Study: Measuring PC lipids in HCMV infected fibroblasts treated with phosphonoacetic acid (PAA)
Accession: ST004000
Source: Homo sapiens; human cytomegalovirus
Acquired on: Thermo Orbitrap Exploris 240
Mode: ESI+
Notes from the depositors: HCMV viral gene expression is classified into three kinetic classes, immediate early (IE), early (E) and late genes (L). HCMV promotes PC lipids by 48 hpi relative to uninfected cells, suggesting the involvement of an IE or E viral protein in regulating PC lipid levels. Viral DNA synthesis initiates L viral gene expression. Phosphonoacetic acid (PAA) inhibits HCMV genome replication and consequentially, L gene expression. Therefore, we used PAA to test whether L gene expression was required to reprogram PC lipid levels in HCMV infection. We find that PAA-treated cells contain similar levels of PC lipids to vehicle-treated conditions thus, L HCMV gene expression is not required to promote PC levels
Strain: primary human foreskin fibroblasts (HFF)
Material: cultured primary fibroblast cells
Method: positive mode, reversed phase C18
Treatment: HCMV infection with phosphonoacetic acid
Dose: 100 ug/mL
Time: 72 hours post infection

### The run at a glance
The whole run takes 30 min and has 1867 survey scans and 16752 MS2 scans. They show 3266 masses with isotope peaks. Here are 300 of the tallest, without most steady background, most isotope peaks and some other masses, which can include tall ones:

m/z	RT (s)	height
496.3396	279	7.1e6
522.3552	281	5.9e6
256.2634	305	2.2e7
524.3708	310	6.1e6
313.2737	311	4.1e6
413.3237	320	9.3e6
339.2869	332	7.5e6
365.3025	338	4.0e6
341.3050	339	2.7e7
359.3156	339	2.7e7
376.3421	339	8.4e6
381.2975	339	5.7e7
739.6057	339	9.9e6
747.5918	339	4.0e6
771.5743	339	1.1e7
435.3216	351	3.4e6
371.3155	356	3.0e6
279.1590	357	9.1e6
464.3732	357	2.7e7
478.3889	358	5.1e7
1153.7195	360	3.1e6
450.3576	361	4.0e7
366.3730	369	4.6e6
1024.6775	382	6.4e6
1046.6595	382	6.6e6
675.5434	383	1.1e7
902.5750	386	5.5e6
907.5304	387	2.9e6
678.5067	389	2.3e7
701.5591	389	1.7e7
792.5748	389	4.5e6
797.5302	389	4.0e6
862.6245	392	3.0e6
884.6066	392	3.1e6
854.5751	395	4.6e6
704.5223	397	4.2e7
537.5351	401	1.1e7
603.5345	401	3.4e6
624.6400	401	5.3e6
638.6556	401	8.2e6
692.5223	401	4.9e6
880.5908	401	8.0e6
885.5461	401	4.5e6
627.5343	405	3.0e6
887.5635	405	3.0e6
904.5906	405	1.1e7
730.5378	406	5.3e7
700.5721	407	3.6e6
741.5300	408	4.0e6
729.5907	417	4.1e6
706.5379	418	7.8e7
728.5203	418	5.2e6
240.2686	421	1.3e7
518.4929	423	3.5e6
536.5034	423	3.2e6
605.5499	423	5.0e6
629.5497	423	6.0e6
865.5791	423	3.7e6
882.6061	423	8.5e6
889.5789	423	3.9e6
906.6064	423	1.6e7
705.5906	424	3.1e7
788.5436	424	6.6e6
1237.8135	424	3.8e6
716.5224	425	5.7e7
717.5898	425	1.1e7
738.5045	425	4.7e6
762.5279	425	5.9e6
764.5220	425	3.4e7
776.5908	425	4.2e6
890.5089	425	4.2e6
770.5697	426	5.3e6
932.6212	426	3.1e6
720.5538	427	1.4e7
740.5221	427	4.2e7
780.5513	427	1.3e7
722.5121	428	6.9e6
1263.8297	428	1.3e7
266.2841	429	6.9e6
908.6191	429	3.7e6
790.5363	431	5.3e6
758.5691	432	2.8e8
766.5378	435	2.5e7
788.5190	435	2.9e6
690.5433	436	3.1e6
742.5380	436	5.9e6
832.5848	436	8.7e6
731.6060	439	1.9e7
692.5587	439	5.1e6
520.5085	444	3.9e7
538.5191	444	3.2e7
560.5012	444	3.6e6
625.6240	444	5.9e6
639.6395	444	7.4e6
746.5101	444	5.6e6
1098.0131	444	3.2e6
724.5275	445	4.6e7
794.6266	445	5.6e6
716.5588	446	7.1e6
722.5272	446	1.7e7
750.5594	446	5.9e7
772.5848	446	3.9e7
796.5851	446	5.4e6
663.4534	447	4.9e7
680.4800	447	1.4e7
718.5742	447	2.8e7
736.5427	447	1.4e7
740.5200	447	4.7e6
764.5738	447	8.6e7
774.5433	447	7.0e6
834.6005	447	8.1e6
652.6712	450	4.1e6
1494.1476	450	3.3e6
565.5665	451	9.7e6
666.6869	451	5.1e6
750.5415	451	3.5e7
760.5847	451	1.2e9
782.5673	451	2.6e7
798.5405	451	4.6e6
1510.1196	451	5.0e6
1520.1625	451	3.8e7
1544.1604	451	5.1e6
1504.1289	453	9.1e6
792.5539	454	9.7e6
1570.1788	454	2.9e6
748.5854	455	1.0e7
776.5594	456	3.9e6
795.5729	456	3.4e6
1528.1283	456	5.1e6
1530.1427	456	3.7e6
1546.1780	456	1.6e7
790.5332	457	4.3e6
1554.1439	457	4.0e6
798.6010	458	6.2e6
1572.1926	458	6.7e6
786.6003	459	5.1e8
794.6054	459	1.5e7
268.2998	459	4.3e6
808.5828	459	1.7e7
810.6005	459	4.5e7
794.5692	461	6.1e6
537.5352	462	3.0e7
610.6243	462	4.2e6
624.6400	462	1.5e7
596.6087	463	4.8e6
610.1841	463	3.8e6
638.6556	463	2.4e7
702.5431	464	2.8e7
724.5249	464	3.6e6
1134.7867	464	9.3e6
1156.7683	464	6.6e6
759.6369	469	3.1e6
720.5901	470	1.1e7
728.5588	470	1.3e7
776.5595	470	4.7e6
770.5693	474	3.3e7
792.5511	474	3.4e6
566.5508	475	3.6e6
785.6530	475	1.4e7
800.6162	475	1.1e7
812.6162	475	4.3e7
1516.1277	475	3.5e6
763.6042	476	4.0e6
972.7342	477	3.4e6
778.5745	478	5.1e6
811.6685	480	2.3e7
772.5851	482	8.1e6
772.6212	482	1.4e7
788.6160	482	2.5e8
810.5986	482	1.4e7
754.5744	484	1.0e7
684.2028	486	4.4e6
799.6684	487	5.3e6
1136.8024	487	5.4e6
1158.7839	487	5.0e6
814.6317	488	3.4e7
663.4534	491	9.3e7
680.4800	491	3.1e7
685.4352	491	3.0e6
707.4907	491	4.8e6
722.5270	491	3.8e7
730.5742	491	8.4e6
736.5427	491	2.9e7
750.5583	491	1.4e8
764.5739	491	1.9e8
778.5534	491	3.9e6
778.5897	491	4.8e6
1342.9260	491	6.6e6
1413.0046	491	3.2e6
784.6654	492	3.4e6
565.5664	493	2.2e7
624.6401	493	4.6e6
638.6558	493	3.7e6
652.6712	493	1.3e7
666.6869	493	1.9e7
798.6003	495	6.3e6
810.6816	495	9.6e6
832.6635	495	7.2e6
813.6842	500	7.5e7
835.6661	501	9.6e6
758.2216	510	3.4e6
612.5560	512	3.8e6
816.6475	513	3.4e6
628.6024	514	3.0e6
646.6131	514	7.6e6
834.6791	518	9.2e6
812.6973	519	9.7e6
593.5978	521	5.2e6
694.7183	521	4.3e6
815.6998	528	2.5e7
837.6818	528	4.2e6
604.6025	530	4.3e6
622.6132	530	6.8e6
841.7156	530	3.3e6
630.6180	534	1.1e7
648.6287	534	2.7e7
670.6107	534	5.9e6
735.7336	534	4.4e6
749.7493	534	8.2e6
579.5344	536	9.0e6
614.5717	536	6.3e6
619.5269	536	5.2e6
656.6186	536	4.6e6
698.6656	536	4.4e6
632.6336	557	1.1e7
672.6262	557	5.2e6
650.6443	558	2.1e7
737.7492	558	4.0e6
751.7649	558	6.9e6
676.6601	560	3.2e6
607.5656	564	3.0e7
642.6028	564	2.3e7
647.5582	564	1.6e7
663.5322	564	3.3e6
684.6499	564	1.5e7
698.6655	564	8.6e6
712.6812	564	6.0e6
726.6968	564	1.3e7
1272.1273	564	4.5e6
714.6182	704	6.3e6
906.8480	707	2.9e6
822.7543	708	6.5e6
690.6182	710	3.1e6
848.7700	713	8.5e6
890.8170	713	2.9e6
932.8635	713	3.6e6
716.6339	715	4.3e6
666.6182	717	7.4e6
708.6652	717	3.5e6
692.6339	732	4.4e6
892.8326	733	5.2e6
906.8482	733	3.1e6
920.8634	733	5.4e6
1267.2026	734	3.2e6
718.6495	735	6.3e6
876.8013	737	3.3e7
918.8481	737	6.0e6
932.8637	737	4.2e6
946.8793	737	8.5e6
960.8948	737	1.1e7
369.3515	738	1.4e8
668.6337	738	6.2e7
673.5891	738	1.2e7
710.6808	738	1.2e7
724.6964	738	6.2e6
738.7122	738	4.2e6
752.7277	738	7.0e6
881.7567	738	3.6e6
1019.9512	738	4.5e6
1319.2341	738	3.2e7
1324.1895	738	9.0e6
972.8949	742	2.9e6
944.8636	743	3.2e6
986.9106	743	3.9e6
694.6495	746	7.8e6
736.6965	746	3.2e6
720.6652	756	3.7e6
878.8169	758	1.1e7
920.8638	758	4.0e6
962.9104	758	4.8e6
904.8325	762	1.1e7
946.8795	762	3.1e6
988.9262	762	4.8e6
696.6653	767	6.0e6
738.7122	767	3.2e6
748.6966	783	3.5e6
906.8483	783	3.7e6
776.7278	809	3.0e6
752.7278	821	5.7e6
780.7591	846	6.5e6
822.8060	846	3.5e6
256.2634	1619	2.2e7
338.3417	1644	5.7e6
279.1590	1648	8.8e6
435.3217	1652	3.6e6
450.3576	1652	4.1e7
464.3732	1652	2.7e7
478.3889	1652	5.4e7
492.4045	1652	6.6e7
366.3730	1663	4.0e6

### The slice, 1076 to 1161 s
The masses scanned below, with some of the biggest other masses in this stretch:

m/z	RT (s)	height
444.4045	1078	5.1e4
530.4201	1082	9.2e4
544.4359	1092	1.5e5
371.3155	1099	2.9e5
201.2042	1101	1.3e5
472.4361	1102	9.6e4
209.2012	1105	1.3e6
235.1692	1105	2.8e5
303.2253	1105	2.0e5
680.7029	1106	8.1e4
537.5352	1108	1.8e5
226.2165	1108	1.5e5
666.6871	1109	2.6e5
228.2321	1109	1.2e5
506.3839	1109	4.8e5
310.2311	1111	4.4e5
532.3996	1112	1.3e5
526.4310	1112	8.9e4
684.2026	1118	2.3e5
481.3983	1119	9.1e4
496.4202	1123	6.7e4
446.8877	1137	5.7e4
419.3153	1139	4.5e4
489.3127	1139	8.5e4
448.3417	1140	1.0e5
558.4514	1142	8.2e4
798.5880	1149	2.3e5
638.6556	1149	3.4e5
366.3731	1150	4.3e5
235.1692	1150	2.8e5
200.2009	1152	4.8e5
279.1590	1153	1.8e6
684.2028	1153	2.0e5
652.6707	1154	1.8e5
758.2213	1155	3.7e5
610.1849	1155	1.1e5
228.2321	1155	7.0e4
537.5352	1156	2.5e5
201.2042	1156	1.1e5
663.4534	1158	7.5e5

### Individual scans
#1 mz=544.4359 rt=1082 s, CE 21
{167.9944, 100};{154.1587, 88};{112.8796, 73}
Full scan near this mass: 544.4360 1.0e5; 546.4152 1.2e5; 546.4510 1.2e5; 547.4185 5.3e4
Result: Tentative composition C34H58NO4+.

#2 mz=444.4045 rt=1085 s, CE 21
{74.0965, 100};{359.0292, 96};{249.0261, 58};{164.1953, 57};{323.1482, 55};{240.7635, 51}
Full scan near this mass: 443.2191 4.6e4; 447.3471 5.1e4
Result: Tentative composition C26H54NO4+. Some main peaks are unassigned, so the spectrum may be mixed.

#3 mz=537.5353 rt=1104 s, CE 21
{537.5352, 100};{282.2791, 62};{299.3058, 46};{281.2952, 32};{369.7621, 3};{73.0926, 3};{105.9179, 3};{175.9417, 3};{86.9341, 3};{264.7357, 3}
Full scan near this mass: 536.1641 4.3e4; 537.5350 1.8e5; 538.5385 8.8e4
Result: Likely N-[2-(hexadecanoylamino)ethyl]hexadecanamide, CCCCCCCCCCCCCCCC(=O)NCCNC(=O)CCCCCCCCCCCCCCC or a close isomer (C34H68N2O2, [M+H]+). (p = 0.71). Class: Fatty Acyls.
Peak formulas, by exact mass: 281.2952 C18H37N2+; 282.2791 C18H36NO+; 299.3058 C18H39N2O+; 537.5352 C34H69N2O2+ (precursor)

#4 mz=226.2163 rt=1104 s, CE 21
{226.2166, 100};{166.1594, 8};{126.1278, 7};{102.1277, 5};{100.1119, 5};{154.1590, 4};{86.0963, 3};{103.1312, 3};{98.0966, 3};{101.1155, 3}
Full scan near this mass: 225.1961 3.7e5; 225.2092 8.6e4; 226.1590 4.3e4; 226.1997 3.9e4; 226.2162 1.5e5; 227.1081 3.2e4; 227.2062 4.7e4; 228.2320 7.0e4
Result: Tentative composition C14H28NO+. (p = 0.84).
Peak formulas, by exact mass: 86.0963 C5H12N+; 98.0966 C6H12N+; 100.1119 C6H14N+; 102.1277 C6H16N+; 126.1278 C8H16N+; 154.1590 C10H20N+ (C4H8O lost); 166.1594 C11H20N+ (C3H8O lost); 226.2166 C14H28NO+ (precursor)

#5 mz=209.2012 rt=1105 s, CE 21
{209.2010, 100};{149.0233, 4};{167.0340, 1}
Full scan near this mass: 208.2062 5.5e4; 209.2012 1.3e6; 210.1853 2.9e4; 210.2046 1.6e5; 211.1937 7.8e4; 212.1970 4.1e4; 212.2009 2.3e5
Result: The ion is C13H25N2+. A better scan would help confirm this.

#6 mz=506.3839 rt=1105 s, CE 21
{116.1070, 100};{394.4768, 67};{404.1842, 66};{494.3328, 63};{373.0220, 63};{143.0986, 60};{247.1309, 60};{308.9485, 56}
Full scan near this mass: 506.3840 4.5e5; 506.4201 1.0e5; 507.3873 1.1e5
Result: Tentative composition C30H52NO5+. Some main peaks are unassigned, so the spectrum may be mixed.

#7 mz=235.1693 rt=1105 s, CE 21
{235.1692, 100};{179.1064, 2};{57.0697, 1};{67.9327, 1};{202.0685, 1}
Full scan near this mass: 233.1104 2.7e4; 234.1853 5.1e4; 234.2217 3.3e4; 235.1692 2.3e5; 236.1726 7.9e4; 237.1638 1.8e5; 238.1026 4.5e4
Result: Likely formula C15H22O2 ([M+H]+, ion C15H23O2+). (p = 0.71).
Candidates for C15H22O2 [M+H]+, with the chance of each: 3,5-Di-tert-butylsalicylaldehyde, CC(C)(C)c1cc(C=O)c(O)c(C(C)(C)C)c1 (0.28); 3,5-Ditert-butyl-4-hydroxybenzaldehyde, CC(C)(C)c1cc(C=O)cc(C(C)(C)C)c1O (0.14); something else (0.58)
Peak formulas, by exact mass: 57.0697 C4H9+; 179.1064 C11H15O2+ (C4H8 lost); 235.1692 C15H23O2+ (precursor)

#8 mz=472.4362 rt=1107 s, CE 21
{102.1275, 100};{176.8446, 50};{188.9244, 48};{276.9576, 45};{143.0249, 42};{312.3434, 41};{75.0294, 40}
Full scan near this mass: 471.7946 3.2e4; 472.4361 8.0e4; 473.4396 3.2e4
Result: Tentative composition C28H58NO4+. A better scan would help confirm this. Some main peaks are unassigned, so the spectrum may be mixed.

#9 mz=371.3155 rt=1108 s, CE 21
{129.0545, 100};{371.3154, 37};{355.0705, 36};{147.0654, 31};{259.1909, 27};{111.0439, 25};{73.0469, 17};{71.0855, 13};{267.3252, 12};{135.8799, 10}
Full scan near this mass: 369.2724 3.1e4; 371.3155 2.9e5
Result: [M+H]+ of C22H42O4, probably Di(2-ethylhexyl) adipate, CCCCC(CC)COC(=O)CCCCC(=O)OCC(CC)CCCC. (p = 0.70). Class: Fatty Acyls. A better scan would help confirm this.
Candidates for C22H42O4 [M+H]+, with the chance of each: Di(2-ethylhexyl) adipate, CCCCC(CC)COC(=O)CCCCC(=O)OCC(CC)CCCC (0.70); Dioctyl adipate, CCCCCCCCOC(=O)CCCCC(=O)OCCCCCCCC (0.06); something else (0.24)
Peak formulas, by exact mass: 71.0855 C5H11+; 111.0439 C6H7O2+; 129.0545 C6H9O3+; 147.0654 C6H11O4+; 259.1909 C14H27O4+ (*OC(=O)CCCCC(=O)OCC(CC)CCCC); 371.3154 C22H43O4+ (precursor)

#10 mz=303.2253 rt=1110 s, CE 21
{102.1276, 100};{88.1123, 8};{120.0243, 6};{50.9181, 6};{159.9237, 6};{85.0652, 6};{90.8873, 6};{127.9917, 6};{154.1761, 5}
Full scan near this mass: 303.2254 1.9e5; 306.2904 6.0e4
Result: Formula: undetermined. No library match.

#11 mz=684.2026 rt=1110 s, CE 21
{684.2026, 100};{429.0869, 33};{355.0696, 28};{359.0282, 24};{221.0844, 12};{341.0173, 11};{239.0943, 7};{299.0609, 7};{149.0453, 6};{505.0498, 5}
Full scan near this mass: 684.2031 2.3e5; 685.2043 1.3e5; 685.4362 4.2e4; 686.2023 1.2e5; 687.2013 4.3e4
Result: Reads as siloxane background ion. (p = 0.95)

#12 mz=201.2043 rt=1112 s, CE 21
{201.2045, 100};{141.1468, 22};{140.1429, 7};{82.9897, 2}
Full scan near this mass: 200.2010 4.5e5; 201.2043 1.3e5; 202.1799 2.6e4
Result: The ion is C12H26NO+. The selected precursor is its M+1 isotope peak.

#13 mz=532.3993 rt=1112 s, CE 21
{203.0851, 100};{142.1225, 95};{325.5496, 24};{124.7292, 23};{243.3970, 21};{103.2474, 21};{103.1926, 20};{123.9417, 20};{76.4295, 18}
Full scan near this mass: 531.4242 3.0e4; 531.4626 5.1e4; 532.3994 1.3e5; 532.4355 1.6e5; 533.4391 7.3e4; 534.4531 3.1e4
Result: Tentative composition C32H54NO5+. (p = 0.62) The spectrum may be mixed.
Peak formulas, by exact mass: 142.1225 C8H16NO+; 203.0851 C16H11+

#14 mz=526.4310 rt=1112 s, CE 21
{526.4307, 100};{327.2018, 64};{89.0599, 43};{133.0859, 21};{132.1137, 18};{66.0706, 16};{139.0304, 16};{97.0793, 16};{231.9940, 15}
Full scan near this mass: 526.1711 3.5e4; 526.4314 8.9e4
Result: Tentative composition C27H60NO8+. The call may need more than this one scan. (p = 0.79).
Candidates for C27H56O8 [M+NH4]+, with the chance of each: CCCCCCCCCCCCCOCCOCCOCCOCCOCCOCCOCCO (0.19); CCCCCCCCCCCC(C)OCCOCCOCCOCCOCCOCCOCCO (in silico) (0.05); something else (0.76)
Peak formulas, by exact mass: 327.2018 C14H31O8+; 526.4307 C27H60NO8+ (precursor)

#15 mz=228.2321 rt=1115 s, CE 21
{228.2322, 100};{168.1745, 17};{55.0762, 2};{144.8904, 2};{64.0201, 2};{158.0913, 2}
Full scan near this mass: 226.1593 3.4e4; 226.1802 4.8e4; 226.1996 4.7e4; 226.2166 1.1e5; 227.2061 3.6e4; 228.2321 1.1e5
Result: Tentative composition C14H30NO+. (p = 0.89).
Peak formulas, by exact mass: 168.1745 C11H22N+ (C3H8O lost); 228.2322 C14H30NO+ (precursor)

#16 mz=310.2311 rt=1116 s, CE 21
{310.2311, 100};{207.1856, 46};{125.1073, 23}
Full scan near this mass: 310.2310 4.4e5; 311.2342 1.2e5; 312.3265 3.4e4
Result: Tentatively N,N'-dicyclohexylthiomorpholine-4-carboximidamide, C1CCC(N=C(NC2CCCCC2)N2CCSCC2)CC1 (C17H31N3S, [M+H]+). (p = 0.57).
Candidates for C17H31N3S [M+H]+, with the chance of each: N,N'-dicyclohexylthiomorpholine-4-carboximidamide, C1CCC(N=C(NC2CCCCC2)N2CCSCC2)CC1 (0.57); something else (0.43)
Peak formulas, by exact mass: 125.1073 C7H13N2+; 207.1856 C13H23N2+; 310.2311 C17H32N3S+ (precursor)

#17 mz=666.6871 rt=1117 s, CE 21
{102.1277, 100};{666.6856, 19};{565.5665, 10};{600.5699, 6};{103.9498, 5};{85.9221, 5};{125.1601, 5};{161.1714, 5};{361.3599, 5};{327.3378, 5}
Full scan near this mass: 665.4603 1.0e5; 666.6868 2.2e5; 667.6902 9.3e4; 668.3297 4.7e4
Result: Formula candidates: C42H88N3O2+ 0.36. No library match.

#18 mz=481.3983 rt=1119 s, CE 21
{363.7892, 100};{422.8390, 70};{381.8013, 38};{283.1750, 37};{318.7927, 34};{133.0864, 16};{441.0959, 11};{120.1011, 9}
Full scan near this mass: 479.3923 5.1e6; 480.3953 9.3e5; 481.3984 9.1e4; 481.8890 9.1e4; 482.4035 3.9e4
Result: Tentative composition C28H53N2O4+. This ion alone may not settle the call. Some main peaks are unassigned, so the spectrum may be mixed.

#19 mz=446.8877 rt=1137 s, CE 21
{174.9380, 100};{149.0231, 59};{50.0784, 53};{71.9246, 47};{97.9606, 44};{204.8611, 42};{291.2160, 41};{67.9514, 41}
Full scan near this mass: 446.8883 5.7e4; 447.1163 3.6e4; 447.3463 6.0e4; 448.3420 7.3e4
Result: Reads as inorganic or metal-containing ion. (p = 0.65) The spectrum may be mixed.

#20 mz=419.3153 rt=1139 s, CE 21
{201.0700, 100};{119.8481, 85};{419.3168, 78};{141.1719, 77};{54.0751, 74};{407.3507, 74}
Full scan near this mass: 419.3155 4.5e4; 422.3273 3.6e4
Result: Tentative composition C26H43O4+. Some main peaks are unassigned, so the spectrum may be mixed.

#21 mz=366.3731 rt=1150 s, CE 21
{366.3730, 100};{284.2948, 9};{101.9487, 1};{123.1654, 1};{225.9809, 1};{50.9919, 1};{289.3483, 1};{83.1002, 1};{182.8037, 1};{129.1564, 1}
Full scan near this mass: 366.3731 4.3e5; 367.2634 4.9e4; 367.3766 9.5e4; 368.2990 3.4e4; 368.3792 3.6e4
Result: Tentative composition C24H48NO+. (p = 0.51).
Candidates for C24H47NO [M+H]+, with the chance of each: N-cyclohexyloctadecanamide, CCCCCCCCCCCCCCCCCC(=O)NC1CCCCC1 (0.13); something else (0.87)
Peak formulas, by exact mass: 284.2948 C18H38NO+ (C6H10 lost); 366.3730 C24H48NO+ (precursor)

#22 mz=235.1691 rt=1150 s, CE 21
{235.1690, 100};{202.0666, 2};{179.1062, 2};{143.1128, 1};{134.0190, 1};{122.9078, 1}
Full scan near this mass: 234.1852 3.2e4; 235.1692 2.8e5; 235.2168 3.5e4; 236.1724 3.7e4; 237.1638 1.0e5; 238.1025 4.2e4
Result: Tentative composition C15H23O2+.

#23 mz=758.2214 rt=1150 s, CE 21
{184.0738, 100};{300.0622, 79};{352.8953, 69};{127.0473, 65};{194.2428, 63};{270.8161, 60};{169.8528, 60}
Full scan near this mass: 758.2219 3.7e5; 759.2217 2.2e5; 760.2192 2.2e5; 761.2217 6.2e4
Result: Reads as siloxane background ion. A better scan would help confirm this. (p = 0.93)

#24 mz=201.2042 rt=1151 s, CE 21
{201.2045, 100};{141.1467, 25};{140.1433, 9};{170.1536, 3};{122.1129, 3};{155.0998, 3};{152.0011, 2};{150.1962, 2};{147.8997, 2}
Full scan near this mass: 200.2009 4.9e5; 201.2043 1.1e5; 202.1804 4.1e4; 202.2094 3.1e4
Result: The ion is C12H26NO+. The selected precursor is its M+1 isotope peak.

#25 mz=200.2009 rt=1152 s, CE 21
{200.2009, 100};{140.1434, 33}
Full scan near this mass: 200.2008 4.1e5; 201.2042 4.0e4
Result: Likely formula C12H25NO ([M+H]+, ion C12H26NO+). (p = 0.76).
Peak formulas, by exact mass: 140.1434 C9H18N+ (C3H8O lost); 200.2009 C12H26NO+ (precursor)

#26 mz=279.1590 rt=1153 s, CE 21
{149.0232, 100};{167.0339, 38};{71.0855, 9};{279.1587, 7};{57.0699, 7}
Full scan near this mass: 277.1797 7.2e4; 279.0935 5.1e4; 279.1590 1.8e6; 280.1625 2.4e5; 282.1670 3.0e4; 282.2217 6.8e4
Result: Tentatively MEHP, CCCCC(CC)COC(=O)c1ccccc1C(=O)O (C16H22O4, [M+H]+). (p = 0.67).
Candidates for C16H22O4 [M+H]+, with the chance of each: MEHP, CCCCC(CC)COC(=O)c1ccccc1C(=O)O (0.67); Octyl hydrogen phthalate, CCCCCCCCOC(=O)c1ccccc1C(=O)O (0.04); something else (0.29)
Peak formulas, by exact mass: 57.0699 C4H9+; 71.0855 C5H11+; 149.0232 C8H5O3+; 167.0339 C8H7O4+; 279.1587 C16H23O4+ (precursor)

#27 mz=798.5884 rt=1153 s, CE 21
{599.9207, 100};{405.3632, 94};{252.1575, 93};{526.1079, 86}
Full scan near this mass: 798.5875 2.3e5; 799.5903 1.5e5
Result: Tentative composition C48H80NO8+. This ion alone may not settle the call.

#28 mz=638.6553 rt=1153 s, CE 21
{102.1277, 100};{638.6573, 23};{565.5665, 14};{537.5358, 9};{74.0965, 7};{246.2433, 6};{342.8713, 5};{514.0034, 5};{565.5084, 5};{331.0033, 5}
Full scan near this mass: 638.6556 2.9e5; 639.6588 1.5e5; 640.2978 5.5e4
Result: Formula candidates: C40H84N3O2+ 0.41. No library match.

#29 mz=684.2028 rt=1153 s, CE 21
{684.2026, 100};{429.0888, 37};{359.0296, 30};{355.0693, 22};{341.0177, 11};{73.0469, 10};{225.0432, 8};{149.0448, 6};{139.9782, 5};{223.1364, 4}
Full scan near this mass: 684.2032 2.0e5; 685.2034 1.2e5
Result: Reads as siloxane background ion. (p = 0.95)

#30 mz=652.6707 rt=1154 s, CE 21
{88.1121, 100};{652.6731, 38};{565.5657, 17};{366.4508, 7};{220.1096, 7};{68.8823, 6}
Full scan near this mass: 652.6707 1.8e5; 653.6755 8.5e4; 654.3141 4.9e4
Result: Formula candidates: C41H86N3O2+ 0.18. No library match.

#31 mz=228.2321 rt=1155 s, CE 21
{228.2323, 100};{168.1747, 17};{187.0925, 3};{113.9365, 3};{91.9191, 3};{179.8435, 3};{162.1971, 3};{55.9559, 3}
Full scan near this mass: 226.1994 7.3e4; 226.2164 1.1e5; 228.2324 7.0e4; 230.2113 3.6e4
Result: Tentative composition C14H30NO+.

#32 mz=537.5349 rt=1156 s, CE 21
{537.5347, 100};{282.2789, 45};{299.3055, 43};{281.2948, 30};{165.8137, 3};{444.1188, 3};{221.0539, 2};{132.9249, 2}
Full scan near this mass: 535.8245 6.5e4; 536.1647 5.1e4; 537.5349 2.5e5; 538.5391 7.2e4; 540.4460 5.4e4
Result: Likely N-[2-(hexadecanoylamino)ethyl]hexadecanamide, CCCCCCCCCCCCCCCC(=O)NCCNC(=O)CCCCCCCCCCCCCCC or a close isomer (C34H68N2O2, [M+H]+). (p = 0.72). Class: Fatty Acyls.
Peak formulas, by exact mass: 281.2948 C18H37N2+; 282.2789 C18H36NO+; 299.3055 C18H39N2O+; 537.5347 C34H69N2O2+ (precursor)

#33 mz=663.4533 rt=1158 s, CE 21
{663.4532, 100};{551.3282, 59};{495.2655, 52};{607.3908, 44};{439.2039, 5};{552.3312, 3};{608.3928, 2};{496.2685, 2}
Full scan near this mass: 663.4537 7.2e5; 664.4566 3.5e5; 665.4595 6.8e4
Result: [M+H]+ of C42H63O4P, probably Tris(2,4-di-tert-butylphenyl)phosphate, CC(C)(C)c1ccc(OP(=O)(Oc2ccc(C(C)(C)C)cc2C(C)(C)C)Oc2ccc(C(C)(C)C)cc2C(C)(C)C)c(C(C)(C)C)c1. (p = 0.81). Class: Organic phosphoric acids and derivatives.
Candidates for C42H63O4P [M+H]+, with the chance of each: Tris(2,4-di-tert-butylphenyl)phosphate, CC(C)(C)c1ccc(OP(=O)(Oc2ccc(C(C)(C)C)cc2C(C)(C)C)Oc2ccc(C(C)(C)C)cc2C(C)(C)C)c(C(C)(C)C)c1 (0.81); something else (0.19)
Peak formulas, by exact mass: 439.2039 C26H32O4P+; 495.2655 C30H40O4P+; 551.3282 C34H48O4P+; 607.3908 C38H56O4P+ (C4H8 lost); 663.4532 C42H64O4P+ (precursor)

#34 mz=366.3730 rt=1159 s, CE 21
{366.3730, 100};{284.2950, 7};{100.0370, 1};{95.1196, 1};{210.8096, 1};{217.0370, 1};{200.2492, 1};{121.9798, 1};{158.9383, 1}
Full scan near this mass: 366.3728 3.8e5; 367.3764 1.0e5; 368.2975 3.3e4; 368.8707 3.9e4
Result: Tentative composition C24H48NO+. (p = 0.74).
Candidates for C24H47NO [M+H]+, with the chance of each: N-cyclohexyloctadecanamide, CCCCCCCCCCCCCCCCCC(=O)NC1CCCCC1 (0.12); something else (0.88)
Peak formulas, by exact mass: 284.2950 C18H38NO+ (C6H10 lost); 366.3730 C24H48NO+ (precursor)

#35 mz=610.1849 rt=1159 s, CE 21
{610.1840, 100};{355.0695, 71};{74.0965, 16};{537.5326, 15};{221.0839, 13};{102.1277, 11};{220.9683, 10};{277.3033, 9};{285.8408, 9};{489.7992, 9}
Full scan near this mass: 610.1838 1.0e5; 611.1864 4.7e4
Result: Reads as siloxane background ion. A better scan would help confirm this. (p = 0.93)

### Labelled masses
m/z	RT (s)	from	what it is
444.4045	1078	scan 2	tentatively C26H54NO4+ (the spectrum may be mixed)
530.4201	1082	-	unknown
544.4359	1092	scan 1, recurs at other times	tentatively C34H58NO4+ (perhaps background, or a peak's tail)
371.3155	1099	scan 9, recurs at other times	likely Di(2-ethylhexyl) adipate, C22H42O4 [M+H]+, usually a lab contaminant (perhaps background, or a peak's tail)
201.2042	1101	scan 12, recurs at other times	perhaps an isotope peak of C12H26NO+ (perhaps background, or a peak's tail)
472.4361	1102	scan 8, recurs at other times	tentatively C28H58NO4+ (the spectrum may be mixed) (perhaps background, or a peak's tail)
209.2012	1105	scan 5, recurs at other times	probably C13H25N2+ (perhaps background, or a peak's tail)
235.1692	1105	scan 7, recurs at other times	probably C15H22O2 [M+H]+ (perhaps background, or a peak's tail)
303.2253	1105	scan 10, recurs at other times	unknown (perhaps background, or a peak's tail)
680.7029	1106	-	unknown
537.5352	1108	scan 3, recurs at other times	likely N-[2-(hexadecanoylamino)ethyl]hexadecanamide or an isomer, C34H68N2O2 [M+H]+, usually a lab contaminant (perhaps background, or a peak's tail)
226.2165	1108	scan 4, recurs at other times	tentatively C14H28NO+ (perhaps background, or a peak's tail)
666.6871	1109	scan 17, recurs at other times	unknown (perhaps background, or a peak's tail)
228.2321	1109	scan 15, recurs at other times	tentatively C14H30NO+ (perhaps background, or a peak's tail)
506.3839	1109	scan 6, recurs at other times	tentatively C30H52NO5+ (the spectrum may be mixed) (perhaps background, or a peak's tail)
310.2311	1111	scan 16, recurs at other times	tentatively N,N'-dicyclohexylthiomorpholine-4-carboximidamide, C17H31N3S [M+H]+ (perhaps background, or a peak's tail)
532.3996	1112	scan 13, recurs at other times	tentatively C32H54NO5+ (the spectrum may be mixed) (perhaps background, or a peak's tail)
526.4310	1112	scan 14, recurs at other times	tentatively C27H60NO8+ (perhaps background, or a peak's tail)
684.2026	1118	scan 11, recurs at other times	probably a siloxane background ion (perhaps background, or a peak's tail)
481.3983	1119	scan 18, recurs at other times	tentatively C28H53N2O4+ (the spectrum may be mixed) (perhaps background, or a peak's tail)
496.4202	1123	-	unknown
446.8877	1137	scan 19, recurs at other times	probably an inorganic or metal-containing ion (perhaps background, or a peak's tail)
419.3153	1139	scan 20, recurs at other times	tentatively C26H43O4+ (the spectrum may be mixed) (perhaps background, or a peak's tail)
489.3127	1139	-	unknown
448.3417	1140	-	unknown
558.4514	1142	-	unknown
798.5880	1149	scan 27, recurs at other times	tentatively C48H80NO8+ (perhaps background, or a peak's tail)
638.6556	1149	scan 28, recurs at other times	unknown (perhaps background, or a peak's tail)
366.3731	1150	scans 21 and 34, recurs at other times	tentatively C24H48NO+ (perhaps background, or a peak's tail)
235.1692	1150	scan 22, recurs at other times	tentatively C15H23O2+ (perhaps background, or a peak's tail)
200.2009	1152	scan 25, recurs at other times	probably C12H25NO [M+H]+ (perhaps background, or a peak's tail)
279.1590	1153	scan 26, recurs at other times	tentatively MEHP, C16H22O4 [M+H]+, usually a lab contaminant (perhaps background, or a peak's tail)
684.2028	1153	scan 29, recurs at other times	probably a siloxane background ion (perhaps background, or a peak's tail)
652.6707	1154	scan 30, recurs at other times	unknown (perhaps background, or a peak's tail)
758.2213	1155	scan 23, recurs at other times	probably a siloxane background ion (perhaps background, or a peak's tail)
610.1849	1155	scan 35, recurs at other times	probably a siloxane background ion (perhaps background, or a peak's tail)
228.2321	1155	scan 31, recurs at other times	tentatively C14H30NO+ (perhaps background, or a peak's tail)
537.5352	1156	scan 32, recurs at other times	likely N-[2-(hexadecanoylamino)ethyl]hexadecanamide or an isomer, C34H68N2O2 [M+H]+, usually a lab contaminant (perhaps background, or a peak's tail)
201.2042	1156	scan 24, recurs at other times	perhaps an isotope peak of C12H26NO+ (perhaps background, or a peak's tail)
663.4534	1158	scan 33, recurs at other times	likely Tris(2,4-di-tert-butylphenyl)phosphate, C42H63O4P [M+H]+, usually a lab contaminant (perhaps background, or a peak's tail)